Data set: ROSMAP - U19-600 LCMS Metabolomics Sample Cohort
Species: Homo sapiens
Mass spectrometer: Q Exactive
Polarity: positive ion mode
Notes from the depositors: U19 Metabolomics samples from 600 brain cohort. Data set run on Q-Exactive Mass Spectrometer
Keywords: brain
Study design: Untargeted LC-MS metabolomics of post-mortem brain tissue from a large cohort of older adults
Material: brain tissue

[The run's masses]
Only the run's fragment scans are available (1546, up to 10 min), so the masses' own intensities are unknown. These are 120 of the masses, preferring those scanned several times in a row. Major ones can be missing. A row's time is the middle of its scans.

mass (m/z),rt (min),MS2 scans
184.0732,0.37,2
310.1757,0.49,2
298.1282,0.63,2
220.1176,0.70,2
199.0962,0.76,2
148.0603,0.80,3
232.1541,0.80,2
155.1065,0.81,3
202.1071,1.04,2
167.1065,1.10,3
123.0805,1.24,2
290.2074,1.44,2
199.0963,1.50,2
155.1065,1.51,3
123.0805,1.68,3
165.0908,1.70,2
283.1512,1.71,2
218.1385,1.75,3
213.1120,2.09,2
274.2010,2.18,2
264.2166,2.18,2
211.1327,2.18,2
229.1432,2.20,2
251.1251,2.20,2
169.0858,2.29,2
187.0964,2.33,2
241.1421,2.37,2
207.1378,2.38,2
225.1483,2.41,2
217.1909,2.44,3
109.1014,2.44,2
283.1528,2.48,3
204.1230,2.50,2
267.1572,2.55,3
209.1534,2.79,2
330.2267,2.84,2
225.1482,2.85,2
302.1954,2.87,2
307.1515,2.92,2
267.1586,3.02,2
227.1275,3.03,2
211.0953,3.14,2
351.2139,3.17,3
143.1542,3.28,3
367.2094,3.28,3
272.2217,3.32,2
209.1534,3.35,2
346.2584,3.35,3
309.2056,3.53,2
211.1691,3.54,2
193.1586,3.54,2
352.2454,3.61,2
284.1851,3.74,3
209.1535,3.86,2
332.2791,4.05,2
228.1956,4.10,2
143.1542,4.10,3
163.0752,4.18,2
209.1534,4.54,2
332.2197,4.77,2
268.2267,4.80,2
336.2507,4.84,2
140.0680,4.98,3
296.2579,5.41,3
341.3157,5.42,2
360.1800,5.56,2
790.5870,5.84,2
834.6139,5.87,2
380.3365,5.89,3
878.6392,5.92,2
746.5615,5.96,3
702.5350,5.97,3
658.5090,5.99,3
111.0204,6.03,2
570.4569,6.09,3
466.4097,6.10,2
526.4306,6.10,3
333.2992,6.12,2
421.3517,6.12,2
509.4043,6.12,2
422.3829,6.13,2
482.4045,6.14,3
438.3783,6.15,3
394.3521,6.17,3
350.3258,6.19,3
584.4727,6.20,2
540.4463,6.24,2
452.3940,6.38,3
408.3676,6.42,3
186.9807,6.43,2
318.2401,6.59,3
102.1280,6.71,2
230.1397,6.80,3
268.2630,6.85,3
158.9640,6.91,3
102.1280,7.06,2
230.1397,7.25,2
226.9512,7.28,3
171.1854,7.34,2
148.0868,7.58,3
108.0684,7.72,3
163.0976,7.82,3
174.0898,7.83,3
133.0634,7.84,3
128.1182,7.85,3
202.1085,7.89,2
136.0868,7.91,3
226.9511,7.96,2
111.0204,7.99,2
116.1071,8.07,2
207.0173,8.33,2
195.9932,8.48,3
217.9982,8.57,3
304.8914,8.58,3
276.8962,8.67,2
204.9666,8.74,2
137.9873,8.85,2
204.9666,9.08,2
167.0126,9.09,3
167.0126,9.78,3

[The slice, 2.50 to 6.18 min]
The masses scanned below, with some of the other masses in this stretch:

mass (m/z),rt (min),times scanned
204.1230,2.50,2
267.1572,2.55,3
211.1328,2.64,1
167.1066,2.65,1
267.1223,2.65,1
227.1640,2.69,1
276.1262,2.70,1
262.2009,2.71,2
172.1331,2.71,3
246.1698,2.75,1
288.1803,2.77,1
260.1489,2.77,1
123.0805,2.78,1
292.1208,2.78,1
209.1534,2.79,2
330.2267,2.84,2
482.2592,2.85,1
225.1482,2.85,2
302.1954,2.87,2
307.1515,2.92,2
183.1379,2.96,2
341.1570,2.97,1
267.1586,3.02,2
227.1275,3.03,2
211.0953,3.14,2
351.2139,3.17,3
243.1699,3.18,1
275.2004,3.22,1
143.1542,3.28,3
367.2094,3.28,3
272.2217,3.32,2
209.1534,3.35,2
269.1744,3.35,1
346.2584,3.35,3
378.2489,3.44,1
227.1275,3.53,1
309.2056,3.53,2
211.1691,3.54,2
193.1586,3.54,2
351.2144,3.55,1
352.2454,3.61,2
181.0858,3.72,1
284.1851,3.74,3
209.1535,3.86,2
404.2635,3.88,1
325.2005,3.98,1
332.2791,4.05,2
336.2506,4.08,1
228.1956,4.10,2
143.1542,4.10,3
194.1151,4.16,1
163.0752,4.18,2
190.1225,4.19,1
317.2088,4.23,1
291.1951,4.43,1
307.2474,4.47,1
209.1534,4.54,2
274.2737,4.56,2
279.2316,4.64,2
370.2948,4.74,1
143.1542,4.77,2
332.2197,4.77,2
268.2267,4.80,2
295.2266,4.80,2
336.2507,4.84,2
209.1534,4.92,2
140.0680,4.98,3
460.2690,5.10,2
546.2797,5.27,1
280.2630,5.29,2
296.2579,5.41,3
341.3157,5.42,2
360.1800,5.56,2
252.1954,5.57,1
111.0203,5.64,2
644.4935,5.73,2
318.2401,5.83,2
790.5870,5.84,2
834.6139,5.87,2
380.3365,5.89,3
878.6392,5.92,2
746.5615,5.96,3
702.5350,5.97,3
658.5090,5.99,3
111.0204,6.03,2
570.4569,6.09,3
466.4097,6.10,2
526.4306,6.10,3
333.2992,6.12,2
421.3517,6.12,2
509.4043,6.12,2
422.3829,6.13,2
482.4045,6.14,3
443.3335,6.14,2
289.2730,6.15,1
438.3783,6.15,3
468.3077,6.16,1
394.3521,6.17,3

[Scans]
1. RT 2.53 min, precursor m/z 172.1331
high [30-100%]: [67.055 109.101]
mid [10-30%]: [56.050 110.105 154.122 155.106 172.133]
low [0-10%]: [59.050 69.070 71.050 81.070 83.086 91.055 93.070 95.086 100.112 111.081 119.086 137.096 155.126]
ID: Composition C9H18NO2+; not identified further. Estimated probability 1.00.
Assigned peaks: m/z 67.055 C5H7+; m/z 69.070 C5H9+; m/z 81.070 C6H9+; m/z 83.086 C6H11+; m/z 91.055 C7H7+; m/z 95.086 C7H11+; m/z 109.101 C8H13+; m/z 111.081 C7H11O+; m/z 119.086 C9H11+; m/z 137.096 C9H13O+; m/z 154.122 C9H16NO+; m/z 155.106 C9H15O2+; m/z 172.133 C9H18NO2+ precursor

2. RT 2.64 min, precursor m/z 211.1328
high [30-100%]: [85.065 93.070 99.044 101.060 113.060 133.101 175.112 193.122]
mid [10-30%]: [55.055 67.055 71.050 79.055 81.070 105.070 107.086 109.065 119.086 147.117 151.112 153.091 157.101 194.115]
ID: Composition C12H19O3+; not identified further. Estimated probability 1.00.
Assigned peaks: m/z 55.055 C4H7+; m/z 67.055 C5H7+; m/z 71.050 C4H7O+; m/z 79.055 C6H7+; m/z 81.070 C6H9+; m/z 85.065 C5H9O+; m/z 93.070 C7H9+; m/z 99.044 C5H7O2+; m/z 101.060 C5H9O2+; m/z 105.070 C8H9+; m/z 107.086 C8H11+; m/z 109.065 C7H9O+; m/z 113.060 C6H9O2+; m/z 119.086 C9H11+; m/z 133.101 C10H13+; m/z 147.117 C11H15+; m/z 151.112 C10H15O+; m/z 153.091 C9H13O2+; m/z 157.101 C12H13+; m/z 175.112 C12H15O+; m/z 193.122 C12H17O2+

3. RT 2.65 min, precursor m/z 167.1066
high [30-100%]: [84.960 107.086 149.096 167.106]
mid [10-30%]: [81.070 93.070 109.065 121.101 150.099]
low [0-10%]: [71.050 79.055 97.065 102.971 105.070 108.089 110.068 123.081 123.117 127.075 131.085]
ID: Composition C10H15O2+; not identified further. Estimated probability 1.00.
Assigned peaks: m/z 71.050 C4H7O+; m/z 79.055 C6H7+; m/z 81.070 C6H9+; m/z 93.070 C7H9+; m/z 97.065 C6H9O+; m/z 105.070 C8H9+; m/z 107.086 C8H11+; m/z 109.065 C7H9O+; m/z 121.101 C9H13+; m/z 123.081 C8H11O+; m/z 127.075 C7H11O2+; m/z 131.085 C10H11+; m/z 149.096 C10H13O+; m/z 167.106 C10H15O2+ precursor

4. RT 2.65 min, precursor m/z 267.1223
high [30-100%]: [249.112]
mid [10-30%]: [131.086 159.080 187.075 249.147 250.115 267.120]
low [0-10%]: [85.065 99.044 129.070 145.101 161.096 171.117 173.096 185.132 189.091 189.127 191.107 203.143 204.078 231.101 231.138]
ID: Ion C14H19O5+, likely [M+H]+ of C14H18O5; structure open. Estimated probability 0.92.
Assigned peaks: m/z 85.065 C5H9O+; m/z 99.044 C5H7O2+; m/z 129.070 C10H9+; m/z 131.086 C10H11+; m/z 145.101 C11H13+; m/z 159.080 C11H11O+; m/z 161.096 C11H13O+; m/z 171.117 C13H15+; m/z 173.096 C12H13O+; m/z 187.075 C12H11O2+; m/z 189.091 C12H13O2+; m/z 189.127 C13H17O+; m/z 191.107 C12H15O2+; m/z 231.101 C14H15O3+; m/z 249.112 C14H17O4+

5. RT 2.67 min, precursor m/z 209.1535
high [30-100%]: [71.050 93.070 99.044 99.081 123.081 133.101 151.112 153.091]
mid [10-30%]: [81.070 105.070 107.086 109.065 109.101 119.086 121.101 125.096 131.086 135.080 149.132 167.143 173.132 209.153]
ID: Composition C13H21O2+; not identified further. Estimated probability 1.00.
Assigned peaks: m/z 71.050 C4H7O+; m/z 81.070 C6H9+; m/z 93.070 C7H9+; m/z 99.044 C5H7O2+; m/z 99.081 C6H11O+; m/z 105.070 C8H9+; m/z 107.086 C8H11+; m/z 109.065 C7H9O+; m/z 109.101 C8H13+; m/z 119.086 C9H11+; m/z 121.101 C9H13+; m/z 123.081 C8H11O+; m/z 125.096 C8H13O+; m/z 131.086 C10H11+; m/z 133.101 C10H13+; m/z 135.080 C9H11O+; m/z 149.132 C11H17+; m/z 151.112 C10H15O+; m/z 153.091 C9H13O2+; m/z 167.143 C11H19O+; m/z 173.132 C13H17+; m/z 209.153 C13H21O2+ precursor

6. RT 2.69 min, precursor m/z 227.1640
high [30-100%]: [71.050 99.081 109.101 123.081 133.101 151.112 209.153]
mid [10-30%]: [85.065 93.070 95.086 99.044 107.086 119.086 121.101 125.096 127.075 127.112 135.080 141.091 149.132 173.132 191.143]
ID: Level 3: related to the [M+H]+ ion of 7-methylidene-10-oxo-4-propan-2-ylundec-5-enoic acid, C=C(C=CC(CCC(=O)O)C(C)C)CCC(C)=O, with -C2H2 (-26.0157 Da). Formula C13H22O3, [M+H]+. The formula is firmer than the structure.
Assigned peaks: m/z 71.050 C4H7O+; m/z 85.065 C5H9O+; m/z 93.070 C7H9+; m/z 95.086 C7H11+; m/z 99.044 C5H7O2+; m/z 107.086 C8H11+; m/z 109.101 C8H13+; m/z 119.086 C9H11+; m/z 121.101 C9H13+; m/z 123.081 C8H11O+; m/z 127.075 C7H11O2+; m/z 127.112 C8H15O+; m/z 133.101 C10H13+; m/z 141.091 C8H13O2+; m/z 149.132 C11H17+; m/z 151.112 C10H15O+; m/z 173.132 C13H17+; m/z 191.143 C13H19O+; m/z 209.153 C13H21O2+

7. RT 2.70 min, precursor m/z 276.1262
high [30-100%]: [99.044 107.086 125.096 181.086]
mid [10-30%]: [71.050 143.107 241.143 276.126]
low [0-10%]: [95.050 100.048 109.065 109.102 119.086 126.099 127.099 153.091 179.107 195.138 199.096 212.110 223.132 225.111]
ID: Composition C12H22NO4S+; not identified further. Estimated probability 0.99. Class: Carboxylic acids and derivatives.
Assigned peaks: m/z 71.050 C4H7O+; m/z 95.050 C6H7O+; m/z 99.044 C5H7O2+; m/z 107.086 C8H11+; m/z 109.065 C7H9O+; m/z 109.102 C8H13+; m/z 119.086 C9H11+; m/z 125.096 C8H13O+; m/z 143.107 C8H15O2+; m/z 153.091 C9H13O2+; m/z 179.107 C11H15O2+; m/z 181.086 C10H13O3+; m/z 195.138 C12H19O2+; m/z 199.096 C10H15O4+; m/z 212.110 C11H18NOS+; m/z 276.126 C12H22NO4S+ precursor

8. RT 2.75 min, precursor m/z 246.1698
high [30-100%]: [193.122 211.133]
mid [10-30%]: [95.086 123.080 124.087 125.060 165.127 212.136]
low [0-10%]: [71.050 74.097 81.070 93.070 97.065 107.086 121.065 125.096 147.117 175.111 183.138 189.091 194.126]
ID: Ion C12H24NO4+, likely [M+NH4]+ of C12H20O4; structure open. Estimated probability 0.99.
Assigned peaks: m/z 71.050 C4H7O+; m/z 81.070 C6H9+; m/z 93.070 C7H9+; m/z 95.086 C7H11+; m/z 121.065 C8H9O+; m/z 123.080 C8H11O+; m/z 125.060 C7H9O2+; m/z 125.096 C8H13O+; m/z 147.117 C11H15+; m/z 165.127 C11H17O+; m/z 175.111 C12H15O+; m/z 183.138 C11H19O2+; m/z 193.122 C12H17O2+; m/z 211.133 C12H19O3+

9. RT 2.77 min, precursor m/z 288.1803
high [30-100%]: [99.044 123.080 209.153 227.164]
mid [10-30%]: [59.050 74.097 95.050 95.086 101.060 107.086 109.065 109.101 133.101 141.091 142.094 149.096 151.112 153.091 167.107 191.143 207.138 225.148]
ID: Composition C14H26NO5+; not identified further. Estimated probability 0.97.
Assigned peaks: m/z 59.050 C3H7O+; m/z 74.097 C4H12N+; m/z 95.050 C6H7O+; m/z 95.086 C7H11+; m/z 99.044 C5H7O2+; m/z 101.060 C5H9O2+; m/z 107.086 C8H11+; m/z 109.065 C7H9O+; m/z 109.101 C8H13+; m/z 123.080 C8H11O+; m/z 133.101 C10H13+; m/z 141.091 C8H13O2+; m/z 149.096 C10H13O+; m/z 151.112 C10H15O+; m/z 153.091 C9H13O2+; m/z 167.107 C10H15O2+; m/z 191.143 C13H19O+; m/z 207.138 C13H19O2+; m/z 209.153 C13H21O2+; m/z 225.148 C13H21O3+; m/z 227.164 C13H23O3+

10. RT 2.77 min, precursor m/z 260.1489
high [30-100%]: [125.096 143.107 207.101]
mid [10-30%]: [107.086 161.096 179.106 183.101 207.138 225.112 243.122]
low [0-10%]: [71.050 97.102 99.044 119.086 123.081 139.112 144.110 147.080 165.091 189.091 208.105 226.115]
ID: Composition C12H22NO5+; not identified further. Estimated probability 1.00.
Assigned peaks: m/z 71.050 C4H7O+; m/z 97.102 C7H13+; m/z 99.044 C5H7O2+; m/z 107.086 C8H11+; m/z 119.086 C9H11+; m/z 123.081 C8H11O+; m/z 125.096 C8H13O+; m/z 139.112 C9H15O+; m/z 143.107 C8H15O2+; m/z 147.080 C10H11O+; m/z 161.096 C11H13O+; m/z 165.091 C10H13O2+; m/z 179.106 C11H15O2+; m/z 183.101 C10H15O3+; m/z 189.091 C12H13O2+; m/z 207.101 C12H15O3+; m/z 225.112 C12H17O4+; m/z 243.122 C12H19O5+

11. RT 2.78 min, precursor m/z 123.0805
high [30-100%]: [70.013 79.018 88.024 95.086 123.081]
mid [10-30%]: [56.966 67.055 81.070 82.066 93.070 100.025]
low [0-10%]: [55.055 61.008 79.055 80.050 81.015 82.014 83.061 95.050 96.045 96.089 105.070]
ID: Ion C8H11O+, likely [M+H]+ of C8H10O; structure open. Estimated probability 0.96.
Assigned peaks: m/z 67.055 C5H7+; m/z 79.018 C5H3O+; m/z 79.055 C6H7+; m/z 81.070 C6H9+; m/z 93.070 C7H9+; m/z 95.050 C6H7O+; m/z 95.086 C7H11+; m/z 105.070 C8H9+; m/z 123.081 C8H11O+ precursor

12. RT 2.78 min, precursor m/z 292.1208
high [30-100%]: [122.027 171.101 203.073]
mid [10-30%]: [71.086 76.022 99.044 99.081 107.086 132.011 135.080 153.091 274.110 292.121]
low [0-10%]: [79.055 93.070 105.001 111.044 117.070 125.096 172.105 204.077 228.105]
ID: Ion C12H22NO5S+, likely [M+H]+ of C12H21NO5S; structure open. Estimated probability 0.99. Class: Carboxylic acids and derivatives.
Assigned peaks: m/z 71.086 C5H11+; m/z 76.022 C2H6NS+; m/z 79.055 C6H7+; m/z 93.070 C7H9+; m/z 99.044 C5H7O2+; m/z 99.081 C6H11O+; m/z 105.001 C3H5O2S+; m/z 107.086 C8H11+; m/z 111.044 C6H7O2+; m/z 117.070 C9H9+; m/z 122.027 C3H8NO2S+; m/z 125.096 C8H13O+; m/z 132.011 C4H6NO2S+; m/z 135.080 C9H11O+; m/z 153.091 C9H13O2+; m/z 171.101 C9H15O3+; m/z 203.073 C9H15O3S+; m/z 228.105 C11H18NO2S+; m/z 274.110 C12H20NO4S+; m/z 292.121 C12H22NO5S+ precursor

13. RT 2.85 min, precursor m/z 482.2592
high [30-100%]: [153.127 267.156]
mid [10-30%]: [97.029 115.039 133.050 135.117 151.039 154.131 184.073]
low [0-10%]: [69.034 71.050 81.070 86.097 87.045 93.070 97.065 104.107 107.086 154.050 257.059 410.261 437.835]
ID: Ion C21H40NO11+, likely [M+NH4]+ of C21H36O11; structure open. Estimated probability 0.94.
Structure candidates for C21H36O11 [M+NH4]+, most likely first: C=CC1(C)CCC(C(C)(C)OC2OC(COC3OCC(O)(CO)C3O)C(O)C(O)C2O)O1 0.13; CC1(C)C2CCC(O)(COC3OC(COC4OCC(O)(CO)C4O)C(O)C(O)C3O)C1C2 0.04; CC1(C)OC2(C)CCC1CC2OC1OC(COC2OCC(O)(CO)C2O)C(O)C(O)C1O 0.04; Linalool oxide D 3-[apiosyl-(1->6)-glucoside], C=CC1(C)CCC(OC2OC(COC3OCC(O)(CO)C3O)C(O)C(O)C2O)C(C)(C)O1 0.04; none of these 0.75
Assigned peaks: m/z 69.034 C4H5O+; m/z 71.050 C4H7O+; m/z 81.070 C6H9+; m/z 87.045 C4H7O2+; m/z 93.070 C7H9+; m/z 97.029 C5H5O2+; m/z 97.065 C6H9O+; m/z 107.086 C8H11+; m/z 115.039 C5H7O3+; m/z 133.050 C5H9O4+; m/z 135.117 C10H15+; m/z 151.039 C8H7O3+; m/z 153.127 C10H17O+; m/z 154.050 C7H8NO3+

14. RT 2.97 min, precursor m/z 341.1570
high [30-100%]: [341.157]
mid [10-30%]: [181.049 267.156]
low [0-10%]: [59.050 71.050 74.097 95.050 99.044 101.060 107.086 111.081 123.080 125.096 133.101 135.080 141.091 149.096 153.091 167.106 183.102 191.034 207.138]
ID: Ion C15H26NaO7+, likely [M+Na]+ of C15H26O7; structure open. Another ion of the same compound would help confirm this. Estimated probability 0.92.
Assigned peaks: m/z 59.050 C3H7O+; m/z 71.050 C4H7O+; m/z 95.050 C6H7O+; m/z 99.044 C5H7O2+; m/z 101.060 C5H9O2+; m/z 107.086 C8H11+; m/z 111.081 C7H11O+; m/z 123.080 C8H11O+; m/z 125.096 C8H13O+; m/z 133.101 C10H13+; m/z 135.080 C9H11O+; m/z 141.091 C8H13O2+; m/z 149.096 C10H13O+; m/z 153.091 C9H13O2+; m/z 167.106 C10H15O2+; m/z 181.049 C9H9O4+; m/z 183.102 C10H15O3+; m/z 207.138 C13H19O2+; m/z 267.156 C13H24NaO4+; m/z 341.157 C15H26NaO7+ precursor

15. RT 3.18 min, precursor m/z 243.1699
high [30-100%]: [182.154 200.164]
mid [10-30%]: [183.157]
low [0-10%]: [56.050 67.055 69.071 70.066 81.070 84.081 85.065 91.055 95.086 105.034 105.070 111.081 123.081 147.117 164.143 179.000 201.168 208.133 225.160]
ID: Ion C12H23N2O3+, likely [M+H]+ of C12H22N2O3; structure open. Estimated probability 0.89.
Assigned peaks: m/z 56.050 C3H6N+; m/z 81.070 C6H9+; m/z 84.081 C5H10N+; m/z 95.086 C7H11+; m/z 147.117 C11H15+; m/z 182.154 C11H20NO+; m/z 200.164 C11H22NO2+; m/z 225.160 C12H21N2O2+

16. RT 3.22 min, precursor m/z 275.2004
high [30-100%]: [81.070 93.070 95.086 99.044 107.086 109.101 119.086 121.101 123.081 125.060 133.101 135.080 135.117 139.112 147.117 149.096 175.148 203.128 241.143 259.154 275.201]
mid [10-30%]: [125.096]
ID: Composition C18H27O2+; not identified further. Estimated probability 1.00. Class: Prenol lipids.
Assigned peaks: m/z 81.070 C6H9+; m/z 93.070 C7H9+; m/z 95.086 C7H11+; m/z 99.044 C5H7O2+; m/z 107.086 C8H11+; m/z 109.101 C8H13+; m/z 119.086 C9H11+; m/z 121.101 C9H13+; m/z 123.081 C8H11O+; m/z 125.060 C7H9O2+; m/z 125.096 C8H13O+; m/z 133.101 C10H13+; m/z 135.080 C9H11O+; m/z 135.117 C10H15+; m/z 139.112 C9H15O+; m/z 147.117 C11H15+; m/z 149.096 C10H13O+; m/z 175.148 C13H19+; m/z 275.201 C18H27O2+ precursor

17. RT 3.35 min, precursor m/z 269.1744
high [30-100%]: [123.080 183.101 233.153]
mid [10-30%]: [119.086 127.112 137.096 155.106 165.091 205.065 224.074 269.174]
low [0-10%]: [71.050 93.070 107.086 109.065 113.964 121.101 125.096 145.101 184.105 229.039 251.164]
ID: Composition C15H25O4+; not identified further. Estimated probability 0.99.
Assigned peaks: m/z 71.050 C4H7O+; m/z 93.070 C7H9+; m/z 107.086 C8H11+; m/z 109.065 C7H9O+; m/z 119.086 C9H11+; m/z 121.101 C9H13+; m/z 123.080 C8H11O+; m/z 125.096 C8H13O+; m/z 127.112 C8H15O+; m/z 137.096 C9H13O+; m/z 145.101 C11H13+; m/z 155.106 C9H15O2+; m/z 165.091 C10H13O2+; m/z 183.101 C10H15O3+; m/z 233.153 C15H21O2+; m/z 251.164 C15H23O3+; m/z 269.174 C15H25O4+ precursor

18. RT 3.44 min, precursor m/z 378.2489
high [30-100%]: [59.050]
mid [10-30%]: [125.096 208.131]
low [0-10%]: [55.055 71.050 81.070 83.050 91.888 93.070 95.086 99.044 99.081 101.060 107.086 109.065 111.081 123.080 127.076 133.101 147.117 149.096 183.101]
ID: Ion C18H36NO7+, likely [M+NH4]+ of C18H32O7; structure open. Estimated probability 0.96.
Assigned peaks: m/z 55.055 C4H7+; m/z 59.050 C3H7O+; m/z 81.070 C6H9+; m/z 83.050 C5H7O+; m/z 95.086 C7H11+; m/z 99.044 C5H7O2+; m/z 99.081 C6H11O+; m/z 101.060 C5H9O2+; m/z 107.086 C8H11+; m/z 111.081 C7H11O+; m/z 123.080 C8H11O+; m/z 125.096 C8H13O+; m/z 133.101 C10H13+

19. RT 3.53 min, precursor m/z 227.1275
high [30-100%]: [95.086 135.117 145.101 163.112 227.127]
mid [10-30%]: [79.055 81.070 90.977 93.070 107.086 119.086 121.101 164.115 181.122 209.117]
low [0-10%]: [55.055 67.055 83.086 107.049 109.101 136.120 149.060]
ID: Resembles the [M+H]+ spectrum of Dihydroactinidiolide (CC1(C)CCCC2(C)OC(=O)C=C12, m/z 181.1223); the precursor differs by +CH2O2. Likely C12H18O4, observed as [M+H]+. The formula is firmer than the structure.
Assigned peaks: m/z 55.055 C4H7+; m/z 67.055 C5H7+; m/z 79.055 C6H7+; m/z 81.070 C6H9+; m/z 93.070 C7H9+; m/z 95.086 C7H11+; m/z 107.049 C7H7O+; m/z 107.086 C8H11+; m/z 109.101 C8H13+; m/z 119.086 C9H11+; m/z 121.101 C9H13+; m/z 135.117 C10H15+; m/z 145.101 C11H13+; m/z 149.060 C9H9O2+; m/z 163.112 C11H15O+; m/z 181.122 C11H17O2+; m/z 209.117 C12H17O3+; m/z 227.127 C12H19O4+ precursor

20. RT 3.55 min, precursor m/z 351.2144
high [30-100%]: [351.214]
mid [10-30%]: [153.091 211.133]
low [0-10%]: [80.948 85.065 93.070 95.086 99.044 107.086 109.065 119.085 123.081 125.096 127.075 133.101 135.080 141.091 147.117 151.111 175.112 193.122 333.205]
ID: Ion formula probably C18H32NaO5+. Estimated probability 0.64.
Assigned peaks: m/z 85.065 C5H9O+; m/z 93.070 C7H9+; m/z 95.086 C7H11+; m/z 99.044 C5H7O2+; m/z 107.086 C8H11+; m/z 109.065 C7H9O+; m/z 119.085 C9H11+; m/z 123.081 C8H11O+; m/z 125.096 C8H13O+; m/z 127.075 C7H11O2+; m/z 133.101 C10H13+; m/z 135.080 C9H11O+; m/z 141.091 C8H13O2+; m/z 147.117 C11H15+; m/z 151.111 C10H15O+; m/z 153.091 C9H13O2+; m/z 175.112 C12H15O+; m/z 193.122 C12H17O2+; m/z 211.133 C12H19O3+; m/z 333.205 C18H30NaO4+; m/z 351.214 C18H32NaO5+ precursor

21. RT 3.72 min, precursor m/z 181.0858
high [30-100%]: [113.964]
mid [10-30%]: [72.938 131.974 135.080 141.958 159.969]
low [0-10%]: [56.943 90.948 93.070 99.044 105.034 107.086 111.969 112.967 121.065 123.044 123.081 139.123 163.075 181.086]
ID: Ion formula probably C10H13O3+. Some main peaks are unassigned, so the spectrum may be mixed.

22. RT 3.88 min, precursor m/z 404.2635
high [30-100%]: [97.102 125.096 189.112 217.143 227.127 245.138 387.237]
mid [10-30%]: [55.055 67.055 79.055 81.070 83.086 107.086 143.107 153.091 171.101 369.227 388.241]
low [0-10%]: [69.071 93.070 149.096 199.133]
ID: Composition C20H38NO7+; not identified further. Estimated probability 0.98.
Assigned peaks: m/z 55.055 C4H7+; m/z 67.055 C5H7+; m/z 69.071 C5H9+; m/z 79.055 C6H7+; m/z 81.070 C6H9+; m/z 83.086 C6H11+; m/z 93.070 C7H9+; m/z 97.102 C7H13+; m/z 107.086 C8H11+; m/z 125.096 C8H13O+; m/z 143.107 C8H15O2+; m/z 149.096 C10H13O+; m/z 153.091 C9H13O2+; m/z 171.101 C9H15O3+; m/z 189.112 C9H17O4+; m/z 199.133 C11H19O3+; m/z 217.143 C11H21O4+; m/z 227.127 C12H19O4+; m/z 245.138 C12H21O5+; m/z 369.227 C20H33O6+; m/z 387.237 C20H35O7+

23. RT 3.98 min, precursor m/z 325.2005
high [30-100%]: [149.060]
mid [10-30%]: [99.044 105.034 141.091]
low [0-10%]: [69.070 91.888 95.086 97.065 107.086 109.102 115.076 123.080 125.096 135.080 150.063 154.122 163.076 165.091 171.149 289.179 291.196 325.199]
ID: Ion C18H29O5+, likely [M+H]+ of C18H28O5; structure open. Estimated probability 0.93. Class: Benzene and substituted derivatives.
Structure candidates for C18H28O5 [M+H]+, most likely first: 2-[2-[2-(2-methylbutoxy)ethoxy]ethoxy]ethyl benzoate, CCC(C)COCCOCCOCCOC(=O)c1ccccc1 0.10; 2-[2-(2-pentoxyethoxy)ethoxy]ethyl benzoate, CCCCCOCCOCCOCCOC(=O)c1ccccc1 0.04; none of these 0.86
Assigned peaks: m/z 69.070 C5H9+; m/z 95.086 C7H11+; m/z 97.065 C6H9O+; m/z 99.044 C5H7O2+; m/z 105.034 C7H5O+; m/z 107.086 C8H11+; m/z 109.102 C8H13+; m/z 115.076 C6H11O2+; m/z 123.080 C8H11O+; m/z 125.096 C8H13O+; m/z 135.080 C9H11O+; m/z 141.091 C8H13O2+; m/z 149.060 C9H9O2+; m/z 163.076 C10H11O2+; m/z 165.091 C10H13O2+; m/z 325.199 C18H29O5+ precursor

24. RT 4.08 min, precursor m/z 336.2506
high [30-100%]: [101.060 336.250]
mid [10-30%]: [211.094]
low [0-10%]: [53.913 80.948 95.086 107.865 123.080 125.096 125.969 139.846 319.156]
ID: Composition C18H35NNaO3+; not identified further. Another ion of the same compound would help confirm this. Estimated probability 0.98.
Assigned peaks: m/z 95.086 C7H11+; m/z 101.060 C5H9O2+; m/z 123.080 C8H11O+; m/z 125.096 C8H13O+; m/z 336.250 C18H35NNaO3+ precursor

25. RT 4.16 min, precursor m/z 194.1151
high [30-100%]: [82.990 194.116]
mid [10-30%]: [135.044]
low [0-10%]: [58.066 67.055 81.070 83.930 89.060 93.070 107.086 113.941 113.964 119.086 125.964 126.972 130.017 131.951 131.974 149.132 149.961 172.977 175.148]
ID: Composition C9H17NNaO2+; not identified further. Another ion of the same compound would help confirm this. Estimated probability 0.93.
Assigned peaks: m/z 58.066 C3H8N+; m/z 67.055 C5H7+; m/z 81.070 C6H9+; m/z 93.070 C7H9+; m/z 107.086 C8H11+; m/z 119.086 C9H11+; m/z 194.116 C9H17NNaO2+ precursor

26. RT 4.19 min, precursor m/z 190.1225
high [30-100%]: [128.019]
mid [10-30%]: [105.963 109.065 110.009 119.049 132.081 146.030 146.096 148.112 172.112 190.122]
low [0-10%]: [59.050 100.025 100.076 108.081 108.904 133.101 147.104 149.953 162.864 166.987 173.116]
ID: Ion C12H16NO+, likely [M+H]+ of C12H15NO; structure open. Some main peaks are unassigned, so the spectrum may be mixed.

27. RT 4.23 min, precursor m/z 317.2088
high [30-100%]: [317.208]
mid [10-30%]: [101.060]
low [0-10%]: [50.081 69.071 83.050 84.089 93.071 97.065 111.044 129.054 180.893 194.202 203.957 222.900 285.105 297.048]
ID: Composition C18H30NaO3+; not identified further. Another ion of the same compound would help confirm this. Estimated probability 0.96.
Assigned peaks: m/z 69.071 C5H9+; m/z 83.050 C5H7O+; m/z 93.071 C7H9+; m/z 97.065 C6H9O+; m/z 101.060 C5H9O2+; m/z 111.044 C6H7O2+; m/z 129.054 C6H9O3+; m/z 317.208 C18H30NaO3+ precursor

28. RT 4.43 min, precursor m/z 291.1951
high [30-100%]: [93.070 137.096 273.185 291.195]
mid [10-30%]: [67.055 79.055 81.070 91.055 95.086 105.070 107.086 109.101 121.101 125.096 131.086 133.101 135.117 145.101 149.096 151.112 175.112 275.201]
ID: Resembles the [M+H]+ spectrum of FA 18:4 (m/z 277.2162); the precursor differs by +O -H2. Formula C18H26O3, [M+H]+. The link is tentative.
Assigned peaks: m/z 67.055 C5H7+; m/z 79.055 C6H7+; m/z 81.070 C6H9+; m/z 91.055 C7H7+; m/z 93.070 C7H9+; m/z 95.086 C7H11+; m/z 105.070 C8H9+; m/z 107.086 C8H11+; m/z 109.101 C8H13+; m/z 121.101 C9H13+; m/z 131.086 C10H11+; m/z 133.101 C10H13+; m/z 135.117 C10H15+; m/z 137.096 C9H13O+; m/z 145.101 C11H13+; m/z 149.096 C10H13O+; m/z 151.112 C10H15O+; m/z 175.112 C12H15O+; m/z 273.185 C18H25O2+; m/z 291.195 C18H27O3+ precursor

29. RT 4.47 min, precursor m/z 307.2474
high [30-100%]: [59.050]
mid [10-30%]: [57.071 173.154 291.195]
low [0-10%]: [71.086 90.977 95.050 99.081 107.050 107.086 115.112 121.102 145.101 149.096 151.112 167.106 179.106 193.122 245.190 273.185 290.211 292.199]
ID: Ion C16H35O5+, likely [M+H]+ of C16H34O5; structure open. Estimated probability 0.95.
Structure candidates for C16H34O5 [M+H]+, most likely first: CCCCOCC(C)OCC(C)OCC(C)OCC(C)O 0.28; 3-[3-[3-(3-butoxypropoxy)propoxy]propoxy]propan-1-ol, CCCCOCCCOCCCOCCCOCCCO 0.05; 2-[2-[2-(2-butoxypropoxy)propoxy]propoxy]propan-1-ol, CCCCOC(C)COC(C)COC(C)COC(C)CO 0.04; none of these 0.63
Assigned peaks: m/z 57.071 C4H9+; m/z 59.050 C3H7O+; m/z 71.086 C5H11+; m/z 95.050 C6H7O+; m/z 99.081 C6H11O+; m/z 107.050 C7H7O+; m/z 107.086 C8H11+; m/z 115.112 C7H15O+; m/z 121.102 C9H13+; m/z 145.101 C11H13+; m/z 149.096 C10H13O+; m/z 151.112 C10H15O+; m/z 167.106 C10H15O2+; m/z 173.154 C10H21O2+

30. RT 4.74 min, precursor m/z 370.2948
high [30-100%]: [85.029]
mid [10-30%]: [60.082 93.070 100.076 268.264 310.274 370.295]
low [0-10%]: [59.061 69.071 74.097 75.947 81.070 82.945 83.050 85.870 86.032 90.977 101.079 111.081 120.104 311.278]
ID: Composition C21H40NO4+; not identified further. Estimated probability 1.00.
Assigned peaks: m/z 60.082 C3H10N+; m/z 69.071 C5H9+; m/z 74.097 C4H12N+; m/z 81.070 C6H9+; m/z 83.050 C5H7O+; m/z 85.029 C4H5O2+; m/z 93.070 C7H9+; m/z 100.076 C5H10NO+; m/z 111.081 C7H11O+; m/z 268.264 C17H34NO+; m/z 310.274 C19H36NO2+; m/z 370.295 C21H40NO4+ precursor

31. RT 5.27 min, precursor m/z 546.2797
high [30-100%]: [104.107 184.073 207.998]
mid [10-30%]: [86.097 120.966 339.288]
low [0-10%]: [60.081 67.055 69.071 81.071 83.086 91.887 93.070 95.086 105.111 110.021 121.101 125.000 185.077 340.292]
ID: Composition C24H46NNaO9P+; not identified further. Another ion of the same compound would help confirm this. Estimated probability 0.98.
Assigned peaks: m/z 60.081 C3H10N+; m/z 67.055 C5H7+; m/z 69.071 C5H9+; m/z 81.071 C6H9+; m/z 83.086 C6H11+; m/z 86.097 C5H12N+; m/z 95.086 C7H11+; m/z 104.107 C5H14NO+; m/z 110.021 C3H5NNaO2+; m/z 207.998 C3H8NNaO6P+; m/z 339.288 C19H40NaO3+

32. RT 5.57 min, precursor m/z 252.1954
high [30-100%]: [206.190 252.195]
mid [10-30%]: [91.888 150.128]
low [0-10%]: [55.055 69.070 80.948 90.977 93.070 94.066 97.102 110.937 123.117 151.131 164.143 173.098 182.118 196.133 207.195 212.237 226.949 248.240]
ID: Composition C15H26NO2+; not identified further. Estimated probability 1.00.
Assigned peaks: m/z 55.055 C4H7+; m/z 69.070 C5H9+; m/z 93.070 C7H9+; m/z 94.066 C6H8N+; m/z 97.102 C7H13+; m/z 123.117 C9H15+; m/z 150.128 C10H16N+; m/z 164.143 C11H18N+; m/z 182.118 C10H16NO2+; m/z 196.133 C11H18NO2+; m/z 206.190 C14H24N+; m/z 252.195 C15H26NO2+ precursor

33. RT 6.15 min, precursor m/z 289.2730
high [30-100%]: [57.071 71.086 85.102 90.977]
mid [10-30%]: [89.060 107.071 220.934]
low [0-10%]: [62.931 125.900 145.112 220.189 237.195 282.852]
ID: Ion C17H37O3+, likely [M+H]+ of C17H36O3; structure open. Estimated probability 0.97.
Assigned peaks: m/z 57.071 C4H9+; m/z 71.086 C5H11+; m/z 85.102 C6H13+; m/z 107.071 C4H11O3+

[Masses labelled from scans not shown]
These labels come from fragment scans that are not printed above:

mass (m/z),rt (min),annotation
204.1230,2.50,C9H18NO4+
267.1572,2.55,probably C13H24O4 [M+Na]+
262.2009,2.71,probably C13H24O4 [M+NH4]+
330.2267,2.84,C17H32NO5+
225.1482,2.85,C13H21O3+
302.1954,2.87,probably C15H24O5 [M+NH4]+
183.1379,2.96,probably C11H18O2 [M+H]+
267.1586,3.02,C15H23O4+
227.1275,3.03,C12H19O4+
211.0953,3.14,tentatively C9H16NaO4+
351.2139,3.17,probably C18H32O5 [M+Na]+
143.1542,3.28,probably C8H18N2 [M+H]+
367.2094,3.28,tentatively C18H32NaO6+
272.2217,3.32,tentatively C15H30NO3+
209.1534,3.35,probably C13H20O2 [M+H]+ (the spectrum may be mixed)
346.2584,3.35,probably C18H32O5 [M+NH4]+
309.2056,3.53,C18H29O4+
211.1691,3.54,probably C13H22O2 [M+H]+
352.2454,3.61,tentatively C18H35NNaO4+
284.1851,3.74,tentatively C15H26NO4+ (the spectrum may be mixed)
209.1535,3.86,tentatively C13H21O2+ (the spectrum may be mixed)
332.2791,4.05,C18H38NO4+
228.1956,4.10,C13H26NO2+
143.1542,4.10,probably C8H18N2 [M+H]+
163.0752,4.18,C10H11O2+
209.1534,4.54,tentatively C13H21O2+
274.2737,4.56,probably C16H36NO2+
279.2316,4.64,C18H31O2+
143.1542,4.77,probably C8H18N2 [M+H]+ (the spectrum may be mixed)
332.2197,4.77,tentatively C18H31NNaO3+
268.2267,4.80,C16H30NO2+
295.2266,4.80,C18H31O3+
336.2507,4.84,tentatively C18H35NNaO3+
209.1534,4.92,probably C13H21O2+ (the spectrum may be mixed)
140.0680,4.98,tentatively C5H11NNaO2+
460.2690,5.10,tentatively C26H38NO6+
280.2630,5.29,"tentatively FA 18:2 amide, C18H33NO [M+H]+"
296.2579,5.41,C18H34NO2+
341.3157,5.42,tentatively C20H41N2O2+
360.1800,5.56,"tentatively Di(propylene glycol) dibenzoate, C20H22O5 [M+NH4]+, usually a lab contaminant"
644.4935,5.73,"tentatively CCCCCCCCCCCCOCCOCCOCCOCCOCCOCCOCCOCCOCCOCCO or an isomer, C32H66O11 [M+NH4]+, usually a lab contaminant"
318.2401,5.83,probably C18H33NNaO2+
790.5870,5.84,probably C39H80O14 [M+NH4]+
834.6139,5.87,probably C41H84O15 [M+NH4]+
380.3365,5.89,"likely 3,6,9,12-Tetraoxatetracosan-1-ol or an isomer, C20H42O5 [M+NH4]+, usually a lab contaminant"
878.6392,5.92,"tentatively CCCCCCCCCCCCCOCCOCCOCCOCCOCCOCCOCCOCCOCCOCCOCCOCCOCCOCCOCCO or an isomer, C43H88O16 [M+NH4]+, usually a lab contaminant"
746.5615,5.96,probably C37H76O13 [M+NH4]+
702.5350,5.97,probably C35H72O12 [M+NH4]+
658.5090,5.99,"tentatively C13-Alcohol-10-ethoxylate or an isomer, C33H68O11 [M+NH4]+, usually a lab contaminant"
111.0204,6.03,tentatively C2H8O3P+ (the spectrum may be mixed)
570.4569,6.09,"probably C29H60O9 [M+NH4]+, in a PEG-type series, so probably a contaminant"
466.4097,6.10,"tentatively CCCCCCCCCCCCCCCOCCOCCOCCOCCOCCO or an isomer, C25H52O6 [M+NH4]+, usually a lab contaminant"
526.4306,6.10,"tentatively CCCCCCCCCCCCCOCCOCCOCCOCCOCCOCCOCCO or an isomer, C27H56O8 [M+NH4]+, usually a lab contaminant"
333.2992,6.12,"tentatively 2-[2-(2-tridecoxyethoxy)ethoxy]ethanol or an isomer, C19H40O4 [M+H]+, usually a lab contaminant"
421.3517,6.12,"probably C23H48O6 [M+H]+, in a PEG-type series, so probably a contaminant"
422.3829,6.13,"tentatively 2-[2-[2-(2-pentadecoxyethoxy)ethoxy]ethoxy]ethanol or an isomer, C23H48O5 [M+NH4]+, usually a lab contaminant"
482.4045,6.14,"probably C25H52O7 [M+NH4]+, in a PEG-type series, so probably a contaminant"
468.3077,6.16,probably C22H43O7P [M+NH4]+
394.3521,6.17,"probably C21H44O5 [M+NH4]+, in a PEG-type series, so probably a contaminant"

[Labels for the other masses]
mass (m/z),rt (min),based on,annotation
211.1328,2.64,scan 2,C12H19O3+
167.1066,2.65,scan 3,C10H15O2+
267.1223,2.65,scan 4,probably C14H18O5 [M+H]+
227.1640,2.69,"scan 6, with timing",probably [M+H-H2O]+ of the molecule that gives 262.2009 (C13H24O4)
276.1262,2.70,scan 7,C12H22NO4S+
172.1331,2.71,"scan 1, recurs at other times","C9H18NO2+ (perhaps background, or a peak's tail)"
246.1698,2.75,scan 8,probably C12H20O4 [M+NH4]+
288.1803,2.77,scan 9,C14H26NO5+
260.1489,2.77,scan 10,C12H22NO5+
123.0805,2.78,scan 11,probably C8H10O [M+H]+
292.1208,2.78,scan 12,probably C12H21NO5S [M+H]+
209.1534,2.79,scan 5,C13H21O2+
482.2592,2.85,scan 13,probably C21H36O11 [M+NH4]+
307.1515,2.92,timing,probably [M+Na]+ of the molecule that gives 302.1954 (C15H24O5)
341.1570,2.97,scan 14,probably C15H26O7 [M+Na]+
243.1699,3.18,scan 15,probably C12H22N2O3 [M+H]+
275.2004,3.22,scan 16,C18H27O2+
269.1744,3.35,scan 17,C15H25O4+
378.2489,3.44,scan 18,probably C18H32O7 [M+NH4]+
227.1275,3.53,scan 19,probably C12H18O4 [M+H]+
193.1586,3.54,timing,probably [M+H-H2O]+ of the molecule that gives 211.1691 (C13H22O2)
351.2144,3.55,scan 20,tentatively C18H32NaO5+
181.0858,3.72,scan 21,tentatively C10H13O3+ (the spectrum may be mixed)
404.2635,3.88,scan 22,C20H38NO7+
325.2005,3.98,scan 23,probably C18H28O5 [M+H]+
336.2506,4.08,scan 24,probably C18H35NNaO3+
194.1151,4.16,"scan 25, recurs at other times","probably C9H17NNaO2+ (perhaps background, or a peak's tail)"
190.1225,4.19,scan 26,probably C12H15NO [M+H]+ (the spectrum may be mixed)
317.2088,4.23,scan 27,probably C18H30NaO3+
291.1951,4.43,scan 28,probably C18H26O3 [M+H]+
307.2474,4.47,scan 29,probably C16H34O5 [M+H]+
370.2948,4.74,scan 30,C21H40NO4+
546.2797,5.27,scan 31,probably C24H46NNaO9P+
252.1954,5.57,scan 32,C15H26NO2+
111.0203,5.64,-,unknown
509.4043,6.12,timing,"probably [M+H]+ of the molecule that gives 526.4306 (tentatively CCCCCCCCCCCCCOCCOCCOCCOCCOCCOCCOCCO or an isomer), usually a lab contaminant"
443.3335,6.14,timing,"probably [M+Na]+ of the molecule that gives 421.3517 (C23H48O6), in a PEG-type series, so probably a contaminant"
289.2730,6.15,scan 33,"probably C17H36O3 [M+H]+, in a PEG-type series, so probably a contaminant"
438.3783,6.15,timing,"probably [M+NH4]+ of the molecule that gives 421.3517 (C23H48O6), in a PEG-type series, so probably a contaminant"

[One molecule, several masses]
- At 2.71 min, 2 masses probably come from one molecule, C13H24O4: 262.2009 [M+NH4]+ and 227.1640 [M+H-H2O]+.
- At 2.87 min, 2 masses probably come from one molecule, C15H24O5: 302.1954 [M+NH4]+ and 307.1515 [M+Na]+.
- At 3.54 min, 2 masses probably come from one molecule, C13H22O2: 211.1691 [M+H]+ and 193.1586 [M+H-H2O]+.
- At 6.10 min, 2 masses probably come from one molecule, tentatively CCCCCCCCCCCCCOCCOCCOCCOCCOCCOCCOCCO or an isomer (C27H56O8), usually a lab contaminant: 526.4306 [M+NH4]+ and 509.4043 [M+H]+.
- At 6.12 min, 3 masses probably come from one molecule, C23H48O6, in a PEG-type series, so probably a contaminant: 421.3517 [M+H]+, 443.3335 [M+Na]+ and 438.3783 [M+NH4]+.